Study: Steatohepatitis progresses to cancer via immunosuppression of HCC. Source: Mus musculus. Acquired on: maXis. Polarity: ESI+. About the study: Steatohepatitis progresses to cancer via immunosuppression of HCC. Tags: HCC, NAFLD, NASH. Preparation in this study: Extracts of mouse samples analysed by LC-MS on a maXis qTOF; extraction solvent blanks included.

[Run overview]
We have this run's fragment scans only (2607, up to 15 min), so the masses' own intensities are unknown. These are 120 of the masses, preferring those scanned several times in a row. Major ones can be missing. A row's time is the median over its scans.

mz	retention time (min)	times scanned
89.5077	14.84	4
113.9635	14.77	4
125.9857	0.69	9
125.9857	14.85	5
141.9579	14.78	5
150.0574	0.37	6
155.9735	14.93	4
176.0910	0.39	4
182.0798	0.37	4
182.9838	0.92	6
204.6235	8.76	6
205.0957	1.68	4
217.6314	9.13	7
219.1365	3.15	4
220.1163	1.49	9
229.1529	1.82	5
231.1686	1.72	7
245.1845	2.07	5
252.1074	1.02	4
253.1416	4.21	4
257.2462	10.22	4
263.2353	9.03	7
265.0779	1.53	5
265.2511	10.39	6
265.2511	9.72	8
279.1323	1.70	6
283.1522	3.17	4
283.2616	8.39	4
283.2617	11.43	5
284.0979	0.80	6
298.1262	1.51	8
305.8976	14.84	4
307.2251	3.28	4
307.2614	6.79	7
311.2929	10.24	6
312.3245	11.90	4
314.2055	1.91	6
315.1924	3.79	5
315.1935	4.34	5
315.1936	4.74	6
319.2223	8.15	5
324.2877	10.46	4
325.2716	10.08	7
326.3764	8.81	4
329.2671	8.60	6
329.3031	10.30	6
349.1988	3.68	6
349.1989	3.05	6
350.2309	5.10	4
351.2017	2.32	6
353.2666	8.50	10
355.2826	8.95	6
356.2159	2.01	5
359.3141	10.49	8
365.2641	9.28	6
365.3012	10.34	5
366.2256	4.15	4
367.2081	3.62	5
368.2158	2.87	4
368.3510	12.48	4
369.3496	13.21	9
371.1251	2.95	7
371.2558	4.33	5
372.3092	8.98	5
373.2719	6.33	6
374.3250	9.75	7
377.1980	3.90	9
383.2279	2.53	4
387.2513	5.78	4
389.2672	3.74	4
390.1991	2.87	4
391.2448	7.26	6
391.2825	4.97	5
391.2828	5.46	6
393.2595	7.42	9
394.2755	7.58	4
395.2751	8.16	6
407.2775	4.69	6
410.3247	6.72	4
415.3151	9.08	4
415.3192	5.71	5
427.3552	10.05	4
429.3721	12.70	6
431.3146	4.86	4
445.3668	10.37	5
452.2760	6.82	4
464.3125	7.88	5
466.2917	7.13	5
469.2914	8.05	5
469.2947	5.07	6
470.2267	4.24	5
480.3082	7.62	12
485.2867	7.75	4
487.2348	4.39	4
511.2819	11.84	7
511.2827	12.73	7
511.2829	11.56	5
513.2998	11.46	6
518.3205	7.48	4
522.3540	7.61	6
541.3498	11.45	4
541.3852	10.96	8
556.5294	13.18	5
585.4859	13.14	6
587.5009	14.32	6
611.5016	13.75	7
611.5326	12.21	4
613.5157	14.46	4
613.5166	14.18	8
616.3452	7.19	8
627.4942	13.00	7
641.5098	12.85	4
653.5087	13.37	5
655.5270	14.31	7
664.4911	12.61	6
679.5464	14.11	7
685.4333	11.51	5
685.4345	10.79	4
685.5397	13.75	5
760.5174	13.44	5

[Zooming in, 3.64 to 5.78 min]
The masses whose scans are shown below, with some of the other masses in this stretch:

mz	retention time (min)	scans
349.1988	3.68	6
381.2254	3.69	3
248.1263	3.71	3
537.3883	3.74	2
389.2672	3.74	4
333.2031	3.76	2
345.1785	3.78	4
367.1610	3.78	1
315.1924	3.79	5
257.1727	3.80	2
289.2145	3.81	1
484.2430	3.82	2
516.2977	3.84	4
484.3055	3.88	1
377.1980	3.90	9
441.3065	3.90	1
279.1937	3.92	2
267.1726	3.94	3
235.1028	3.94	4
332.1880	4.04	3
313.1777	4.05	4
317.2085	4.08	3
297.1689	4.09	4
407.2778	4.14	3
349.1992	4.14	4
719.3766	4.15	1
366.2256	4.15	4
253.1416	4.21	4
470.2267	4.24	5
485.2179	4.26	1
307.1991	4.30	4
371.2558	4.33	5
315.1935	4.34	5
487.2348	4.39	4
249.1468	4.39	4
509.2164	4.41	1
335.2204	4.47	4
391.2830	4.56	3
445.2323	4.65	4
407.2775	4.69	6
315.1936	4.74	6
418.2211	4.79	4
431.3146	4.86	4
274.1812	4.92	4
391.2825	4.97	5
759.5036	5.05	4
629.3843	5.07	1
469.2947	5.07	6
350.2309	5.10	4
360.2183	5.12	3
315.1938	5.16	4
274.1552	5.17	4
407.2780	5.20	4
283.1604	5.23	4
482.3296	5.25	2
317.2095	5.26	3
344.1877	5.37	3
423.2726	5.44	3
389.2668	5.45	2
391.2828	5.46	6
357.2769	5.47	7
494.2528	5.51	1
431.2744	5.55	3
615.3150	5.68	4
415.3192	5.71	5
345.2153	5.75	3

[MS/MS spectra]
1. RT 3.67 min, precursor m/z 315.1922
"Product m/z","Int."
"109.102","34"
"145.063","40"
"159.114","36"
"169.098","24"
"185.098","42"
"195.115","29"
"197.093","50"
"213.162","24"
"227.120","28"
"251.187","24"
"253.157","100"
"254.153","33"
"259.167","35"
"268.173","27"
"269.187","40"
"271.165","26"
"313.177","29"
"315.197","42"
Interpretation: Best ion formula, uncertain: C20H27O3+. This scan alone may not settle the call.

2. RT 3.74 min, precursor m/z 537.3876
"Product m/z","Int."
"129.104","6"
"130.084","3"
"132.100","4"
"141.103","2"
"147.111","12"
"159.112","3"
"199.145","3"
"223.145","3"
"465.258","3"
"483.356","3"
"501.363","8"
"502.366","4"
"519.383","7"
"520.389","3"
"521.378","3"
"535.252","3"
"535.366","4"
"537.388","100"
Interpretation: Ion formula C30H53N2O6+; adduct and structure open.

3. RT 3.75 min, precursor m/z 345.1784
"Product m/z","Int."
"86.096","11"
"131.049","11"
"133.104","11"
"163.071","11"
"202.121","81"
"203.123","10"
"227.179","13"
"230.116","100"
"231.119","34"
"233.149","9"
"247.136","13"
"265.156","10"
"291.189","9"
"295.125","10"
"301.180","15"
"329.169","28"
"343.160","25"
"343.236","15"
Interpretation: Best ion formula, uncertain: C19H25N2O4+. Estimated probability 0.57.
Fragment ions: 230.116 C14H16NO2+; 227.179 C17H23+; 202.121 C13H16NO+; 163.071 C5H11N2O4+; 131.049 C9H7O+; 86.096 C5H12N+

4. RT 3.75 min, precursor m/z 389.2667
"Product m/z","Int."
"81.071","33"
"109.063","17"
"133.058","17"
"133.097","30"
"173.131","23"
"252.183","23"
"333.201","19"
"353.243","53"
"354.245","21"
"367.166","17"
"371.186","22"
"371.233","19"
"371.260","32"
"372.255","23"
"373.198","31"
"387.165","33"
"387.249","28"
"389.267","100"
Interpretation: Best ion formula, uncertain: C24H37O4+. Some main peaks are unassigned, so the spectrum may be mixed.

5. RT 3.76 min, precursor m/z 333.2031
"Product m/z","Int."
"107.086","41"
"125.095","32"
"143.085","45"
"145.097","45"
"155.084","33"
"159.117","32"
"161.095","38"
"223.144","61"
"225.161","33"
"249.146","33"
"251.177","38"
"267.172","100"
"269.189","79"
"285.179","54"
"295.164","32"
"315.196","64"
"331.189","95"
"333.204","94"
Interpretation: Likely formula C20H28O4 ([M+H]+, ion C20H29O4+).

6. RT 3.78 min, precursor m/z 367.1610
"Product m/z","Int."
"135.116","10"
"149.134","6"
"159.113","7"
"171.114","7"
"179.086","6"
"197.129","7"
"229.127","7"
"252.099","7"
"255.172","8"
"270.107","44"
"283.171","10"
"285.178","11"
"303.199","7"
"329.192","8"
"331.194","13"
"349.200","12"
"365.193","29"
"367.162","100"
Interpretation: Best ion formula, uncertain: C19H24N2NaO4+. This scan alone may not settle the call.

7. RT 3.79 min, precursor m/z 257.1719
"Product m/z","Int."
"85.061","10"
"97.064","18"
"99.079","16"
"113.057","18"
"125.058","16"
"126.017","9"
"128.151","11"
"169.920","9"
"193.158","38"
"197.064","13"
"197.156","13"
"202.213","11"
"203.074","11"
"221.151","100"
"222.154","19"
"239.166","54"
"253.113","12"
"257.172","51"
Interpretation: Best ion formula, uncertain: C14H25O4+. This scan alone may not settle the call. Estimated probability 0.81.
Fragment ions: 257.172 precursor; 221.151 C14H21O2+ (loss of 2 H2O); 193.158 C13H21O+ (loss of CH2O2 + H2O); 125.058 C7H9O2+; 99.079 C6H11O+; 97.064 C6H9O+

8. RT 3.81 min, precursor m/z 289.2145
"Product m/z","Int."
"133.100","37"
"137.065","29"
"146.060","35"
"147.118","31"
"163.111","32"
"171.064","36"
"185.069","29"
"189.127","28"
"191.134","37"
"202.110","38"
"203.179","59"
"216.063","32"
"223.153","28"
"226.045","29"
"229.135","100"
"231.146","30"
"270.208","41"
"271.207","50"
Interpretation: Best ion formula, uncertain: C19H29O2+.

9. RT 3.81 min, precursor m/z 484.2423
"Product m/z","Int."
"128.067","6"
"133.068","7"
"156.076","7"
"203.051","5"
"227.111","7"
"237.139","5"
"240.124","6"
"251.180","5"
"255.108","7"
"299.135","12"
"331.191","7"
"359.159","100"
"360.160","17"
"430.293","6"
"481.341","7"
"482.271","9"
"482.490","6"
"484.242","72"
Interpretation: Best ion formula, uncertain: C26H34N3O6+. This ion alone may not settle the call. Estimated probability 0.60.
Fragment ions: 484.242 precursor; 359.159 C19H23N2O5+; 331.191 C20H27O4+; 251.180 C19H23+; 240.124 C12H18NO4+; 237.139 C16H17N2+; 156.076 C6H10N3O2+

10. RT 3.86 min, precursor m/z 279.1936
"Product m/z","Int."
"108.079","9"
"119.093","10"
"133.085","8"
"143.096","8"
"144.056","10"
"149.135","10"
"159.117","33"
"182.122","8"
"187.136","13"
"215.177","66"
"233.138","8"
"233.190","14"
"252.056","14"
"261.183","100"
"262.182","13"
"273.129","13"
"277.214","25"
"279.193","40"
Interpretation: Likely formula C17H26O3 ([M+H]+, ion C17H27O3+). Estimated probability 0.76.
Fragment ions: 279.193 precursor; 261.183 C17H25O2+ (loss of H2O); 233.190 C16H25O+ (loss of CH2O2); 215.177 C16H23+ (loss of CH2O2 + H2O); 159.117 C12H15+

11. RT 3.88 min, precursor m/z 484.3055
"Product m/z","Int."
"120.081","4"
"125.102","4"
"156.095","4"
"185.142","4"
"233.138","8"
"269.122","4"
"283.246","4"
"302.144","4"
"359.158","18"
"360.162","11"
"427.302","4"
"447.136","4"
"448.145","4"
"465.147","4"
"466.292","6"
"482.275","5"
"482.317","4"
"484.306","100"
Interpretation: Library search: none. No confident formula. Low-mass fragments fit 120.081 C8H10N+.

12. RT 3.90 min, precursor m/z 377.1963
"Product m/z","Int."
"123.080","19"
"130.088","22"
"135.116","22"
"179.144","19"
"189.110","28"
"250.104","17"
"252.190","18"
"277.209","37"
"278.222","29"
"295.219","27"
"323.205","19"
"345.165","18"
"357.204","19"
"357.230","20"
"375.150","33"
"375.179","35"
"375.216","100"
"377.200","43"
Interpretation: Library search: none. No confident formula.

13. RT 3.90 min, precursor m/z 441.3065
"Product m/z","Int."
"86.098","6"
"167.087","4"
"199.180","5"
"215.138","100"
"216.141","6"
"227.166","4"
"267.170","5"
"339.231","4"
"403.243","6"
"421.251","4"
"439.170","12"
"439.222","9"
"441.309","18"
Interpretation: Likely formula C22H40N4O5 ([M+H]+, ion C22H41N4O5+). This scan alone may not settle the call. Estimated probability 0.80.
Ranked candidates for C22H40N4O5 [M+H]+: 4% CCC(C)C(NC(=O)C(N)CC(C)C)C(=O)N1CCCC1C(=O)NC(C(=O)O)C(C)C (in silico); 3% CC(C)CC(N)C(=O)NC(CC(C)C)C(=O)N1CCCC1C(=O)NC(C(=O)O)C(C)C (in silico); 3% CCC(C)C(N)C(=O)NC(CC(C)C)C(=O)N1CCCC1C(=O)NC(C(=O)O)C(C)C (in silico); 90% not listed
Fragment ions: 441.309 precursor; 267.170 C14H23N2O3+; 215.138 C10H19N2O3+; 199.180 C11H23N2O+; 86.098 C5H12N+

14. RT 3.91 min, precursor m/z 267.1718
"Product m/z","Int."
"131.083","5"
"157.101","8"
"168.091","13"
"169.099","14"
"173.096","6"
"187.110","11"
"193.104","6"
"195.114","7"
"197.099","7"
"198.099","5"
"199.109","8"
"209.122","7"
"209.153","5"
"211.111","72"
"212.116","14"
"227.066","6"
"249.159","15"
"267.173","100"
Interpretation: Best ion formula, uncertain: C19H23O+. This scan alone may not settle the call. Estimated probability 0.77.
Ranked candidates for C19H24O2 [M+H-H2O]+: 19% Methyltrienolone, CC1(O)CCC2C3CCC4=CC(=O)CCC4=C3C=CC21C; 81% not listed
Fragment ions: 267.173 precursor; 211.111 C15H15O+ (loss of C4H8); 195.114 C15H15+ (loss of C4H8O); 187.110 C13H15O+ (loss of C6H8); 173.096 C12H13O+ (loss of C7H10); 157.101 C12H13+

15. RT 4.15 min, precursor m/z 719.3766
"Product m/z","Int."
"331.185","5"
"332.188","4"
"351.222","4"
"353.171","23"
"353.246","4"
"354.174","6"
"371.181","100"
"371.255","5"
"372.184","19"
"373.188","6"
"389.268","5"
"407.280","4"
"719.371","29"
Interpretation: Best ion formula, uncertain: C40H56NaO10+. Estimated probability 0.88. Class: Prenol lipids.
Fragment ions: 719.371 precursor; 407.280 C24H39O5+; 331.185 C18H28NaO4+

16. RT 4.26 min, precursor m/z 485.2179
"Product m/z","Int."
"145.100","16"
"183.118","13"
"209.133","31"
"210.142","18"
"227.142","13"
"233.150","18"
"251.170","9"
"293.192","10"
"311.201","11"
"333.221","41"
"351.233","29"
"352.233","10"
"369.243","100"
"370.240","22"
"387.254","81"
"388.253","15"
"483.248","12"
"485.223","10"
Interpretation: Ion formula C24H37O8S+; adduct and structure open. Estimated probability 0.99. Class: Steroids and steroid derivatives.
Fragment ions: 485.223 precursor; 387.254 C24H35O4+ (loss of H2O4S); 369.243 C21H37O3S+; 351.233 C21H35O2S+; 333.221 C21H33OS+; 227.142 C16H19O+; 209.133 C16H17+; 145.100 C11H13+

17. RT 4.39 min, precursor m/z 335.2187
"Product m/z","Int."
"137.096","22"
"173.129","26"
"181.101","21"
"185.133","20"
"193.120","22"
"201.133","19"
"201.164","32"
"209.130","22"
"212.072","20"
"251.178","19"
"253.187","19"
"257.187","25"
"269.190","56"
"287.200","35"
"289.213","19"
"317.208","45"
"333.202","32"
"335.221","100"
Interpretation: Ion formula C20H31O4+; adduct and structure open. Estimated probability 0.97.
Fragment ions: 335.221 precursor; 317.208 C20H29O3+ (loss of H2O); 289.213 C19H29O2+ (loss of CH2O2); 287.200 C19H27O2+ (loss of CH4O2); 269.190 C19H25O+; 257.187 C18H25O+ (loss of C2H6O3); 251.178 C19H23+; 201.164 C15H21+; 185.133 C14H17+; 181.101 C14H13+; 137.096 C9H13O+

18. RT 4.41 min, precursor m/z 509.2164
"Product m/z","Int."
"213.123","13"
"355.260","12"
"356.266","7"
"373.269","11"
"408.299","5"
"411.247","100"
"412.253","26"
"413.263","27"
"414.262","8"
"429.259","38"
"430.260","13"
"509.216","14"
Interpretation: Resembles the [M+Na]+ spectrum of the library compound (CC(CCC(=O)O)C1CCC2C3C(O)CC4CC(OS(=O)(=O)O)CCC4(C)C3CC(O)C12C, m/z 511.2336); the precursor differs by -H2. So [M+Na]+ of C24H38O8S. Treat the relationship as a lead only.
Fragment ions: 509.216 precursor; 429.259 C24H38NaO5+ (loss of SO3); 413.263 C24H38NaO4+ (loss of O4S); 411.247 C24H36NaO4+ (loss of H2O4S); 355.260 C22H36NaO2+

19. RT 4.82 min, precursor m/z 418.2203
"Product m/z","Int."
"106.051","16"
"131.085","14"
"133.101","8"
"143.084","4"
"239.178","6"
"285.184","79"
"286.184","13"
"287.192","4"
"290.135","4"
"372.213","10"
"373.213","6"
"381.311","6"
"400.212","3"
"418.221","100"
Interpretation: Ion formula C23H32NO6+; adduct and structure open. Estimated probability 0.98. Class: Prenol lipids.
Fragment ions: 418.221 precursor; 400.212 C23H30NO5+ (loss of H2O); 372.213 C22H30NO4+ (loss of CH2O2); 290.135 C16H20NO4+; 285.184 C19H25O2+; 239.178 C18H23+; 143.084 C11H11+; 133.101 C10H13+; 131.085 C10H11+; 106.051 C3H8NO3+

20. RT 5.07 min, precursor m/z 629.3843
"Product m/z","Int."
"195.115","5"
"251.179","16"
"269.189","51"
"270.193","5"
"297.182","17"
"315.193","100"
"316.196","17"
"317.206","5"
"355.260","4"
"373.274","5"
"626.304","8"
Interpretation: Ion formula C40H53O6+; adduct and structure open. Estimated probability 0.95.
Fragment ions: 373.274 C24H37O3+; 355.260 C24H35O2+; 315.193 C20H27O3+; 297.182 C20H25O2+; 269.189 C19H25O+; 251.179 C19H23+; 195.115 C15H15+

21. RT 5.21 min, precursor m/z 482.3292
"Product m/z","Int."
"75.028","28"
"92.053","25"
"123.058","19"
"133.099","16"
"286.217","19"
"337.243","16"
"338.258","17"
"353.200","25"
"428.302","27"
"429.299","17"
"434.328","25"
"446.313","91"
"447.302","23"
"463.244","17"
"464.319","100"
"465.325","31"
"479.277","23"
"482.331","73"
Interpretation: Ion formula C27H48NO4S+; adduct and structure open. This scan alone may not settle the call.

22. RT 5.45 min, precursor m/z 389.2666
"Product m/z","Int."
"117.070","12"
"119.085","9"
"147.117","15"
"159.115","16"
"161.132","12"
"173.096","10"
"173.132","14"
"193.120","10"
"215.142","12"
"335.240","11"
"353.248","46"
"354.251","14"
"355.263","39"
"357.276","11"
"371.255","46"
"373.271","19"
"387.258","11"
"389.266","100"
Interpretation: Ion formula C24H37O4+; adduct and structure open. Estimated probability 0.98. Class: Steroids and steroid derivatives.
Fragment ions: 389.266 precursor; 371.255 C24H35O3+ (loss of H2O); 353.248 C24H33O2+ (loss of 2 H2O); 215.142 C15H19O+; 173.132 C13H17+; 173.096 C12H13O+; 161.132 C12H17+; 159.115 C12H15+; 147.117 C11H15+; 119.085 C9H11+; 117.070 C9H9+

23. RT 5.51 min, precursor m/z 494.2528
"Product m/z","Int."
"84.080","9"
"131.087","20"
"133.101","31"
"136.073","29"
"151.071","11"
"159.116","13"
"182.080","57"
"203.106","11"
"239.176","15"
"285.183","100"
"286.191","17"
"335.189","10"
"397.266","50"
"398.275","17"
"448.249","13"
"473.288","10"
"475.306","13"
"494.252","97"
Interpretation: Best ion formula, uncertain: C29H36NO6+. Estimated probability 0.55.
Fragment ions: 494.252 precursor; 448.249 C28H34NO4+ (loss of CH2O2); 285.183 C19H25O2+; 203.106 C13H15O2+; 182.080 C9H12NO3+; 159.116 C12H15+; 133.101 C10H13+; 131.087 C10H11+; 84.080 C5H10N+

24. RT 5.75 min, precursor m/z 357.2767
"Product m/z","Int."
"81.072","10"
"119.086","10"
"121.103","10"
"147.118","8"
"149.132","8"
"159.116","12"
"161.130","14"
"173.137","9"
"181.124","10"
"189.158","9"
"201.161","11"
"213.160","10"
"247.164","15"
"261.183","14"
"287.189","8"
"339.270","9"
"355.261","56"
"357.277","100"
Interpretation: Ion formula C24H37O2+; adduct and structure open. May be an in-source fragment.

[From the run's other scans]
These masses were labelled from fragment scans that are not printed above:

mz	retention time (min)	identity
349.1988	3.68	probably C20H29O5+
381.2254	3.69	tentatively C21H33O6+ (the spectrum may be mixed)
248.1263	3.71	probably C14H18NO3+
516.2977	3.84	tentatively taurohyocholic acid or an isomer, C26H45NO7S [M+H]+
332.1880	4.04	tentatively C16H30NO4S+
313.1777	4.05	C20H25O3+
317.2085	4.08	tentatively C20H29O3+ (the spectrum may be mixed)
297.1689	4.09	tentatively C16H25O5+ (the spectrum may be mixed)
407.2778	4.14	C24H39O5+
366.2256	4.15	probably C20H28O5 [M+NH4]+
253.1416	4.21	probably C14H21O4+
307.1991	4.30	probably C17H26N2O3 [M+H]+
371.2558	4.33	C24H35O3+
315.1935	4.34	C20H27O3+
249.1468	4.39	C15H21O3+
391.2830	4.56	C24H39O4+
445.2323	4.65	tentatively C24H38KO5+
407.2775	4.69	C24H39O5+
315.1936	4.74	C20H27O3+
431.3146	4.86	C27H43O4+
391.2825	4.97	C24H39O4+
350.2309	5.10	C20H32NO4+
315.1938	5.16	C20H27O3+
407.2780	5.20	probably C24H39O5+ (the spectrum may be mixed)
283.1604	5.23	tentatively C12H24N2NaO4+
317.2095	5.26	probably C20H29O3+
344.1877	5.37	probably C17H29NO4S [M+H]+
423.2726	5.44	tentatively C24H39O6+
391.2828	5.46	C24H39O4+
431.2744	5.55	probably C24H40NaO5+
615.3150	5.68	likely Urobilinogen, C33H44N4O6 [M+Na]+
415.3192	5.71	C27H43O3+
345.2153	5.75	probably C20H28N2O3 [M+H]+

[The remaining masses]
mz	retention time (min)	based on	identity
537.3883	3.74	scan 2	probably C30H53N2O6+
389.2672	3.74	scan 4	tentatively C24H37O4+ (the spectrum may be mixed)
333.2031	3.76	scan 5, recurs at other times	probably C20H28O4 [M+H]+ (perhaps background, or a peak's tail)
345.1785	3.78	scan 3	tentatively C19H25N2O4+
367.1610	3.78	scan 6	tentatively C19H24N2NaO4+
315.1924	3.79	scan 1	tentatively C20H27O3+
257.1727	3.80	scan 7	tentatively C14H25O4+
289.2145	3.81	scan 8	tentatively C19H29O2+
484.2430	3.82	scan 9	tentatively C26H34N3O6+
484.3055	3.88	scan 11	unlabelled
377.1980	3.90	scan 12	unlabelled
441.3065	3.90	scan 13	probably C22H40N4O5 [M+H]+
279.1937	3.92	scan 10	probably C17H26O3 [M+H]+
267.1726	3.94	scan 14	tentatively C19H23O+
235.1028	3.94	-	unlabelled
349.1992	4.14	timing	probably [M+H]+ of the molecule that gives 366.2256 (C20H28O5)
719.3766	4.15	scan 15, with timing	probably [2M+Na]+ of the molecule that gives 366.2256 (C20H28O5)
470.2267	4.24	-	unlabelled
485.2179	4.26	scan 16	C24H37O8S+
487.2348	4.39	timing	probably [M+H]+ of the molecule that gives 509.2164 (C24H38O8S)
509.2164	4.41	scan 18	probably C24H38O8S [M+Na]+
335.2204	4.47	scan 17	C20H31O4+
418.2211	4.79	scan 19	C23H32NO6+
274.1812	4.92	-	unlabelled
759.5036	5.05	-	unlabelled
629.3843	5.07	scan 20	C40H53O6+
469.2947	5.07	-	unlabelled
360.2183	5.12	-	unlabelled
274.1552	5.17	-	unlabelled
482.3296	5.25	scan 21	probably C27H48NO4S+
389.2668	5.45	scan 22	C24H37O4+
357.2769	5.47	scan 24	probably C24H37O2+
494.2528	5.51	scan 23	tentatively C29H36NO6+

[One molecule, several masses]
- At 4.15 min, 3 masses probably come from one molecule, C20H28O5: 366.2256 [M+NH4]+, 349.1992 [M+H]+ and 719.3766 [2M+Na]+.
- At 4.41 min, 2 masses probably come from one molecule, C24H38O8S: 509.2164 [M+Na]+ and 487.2348 [M+H]+.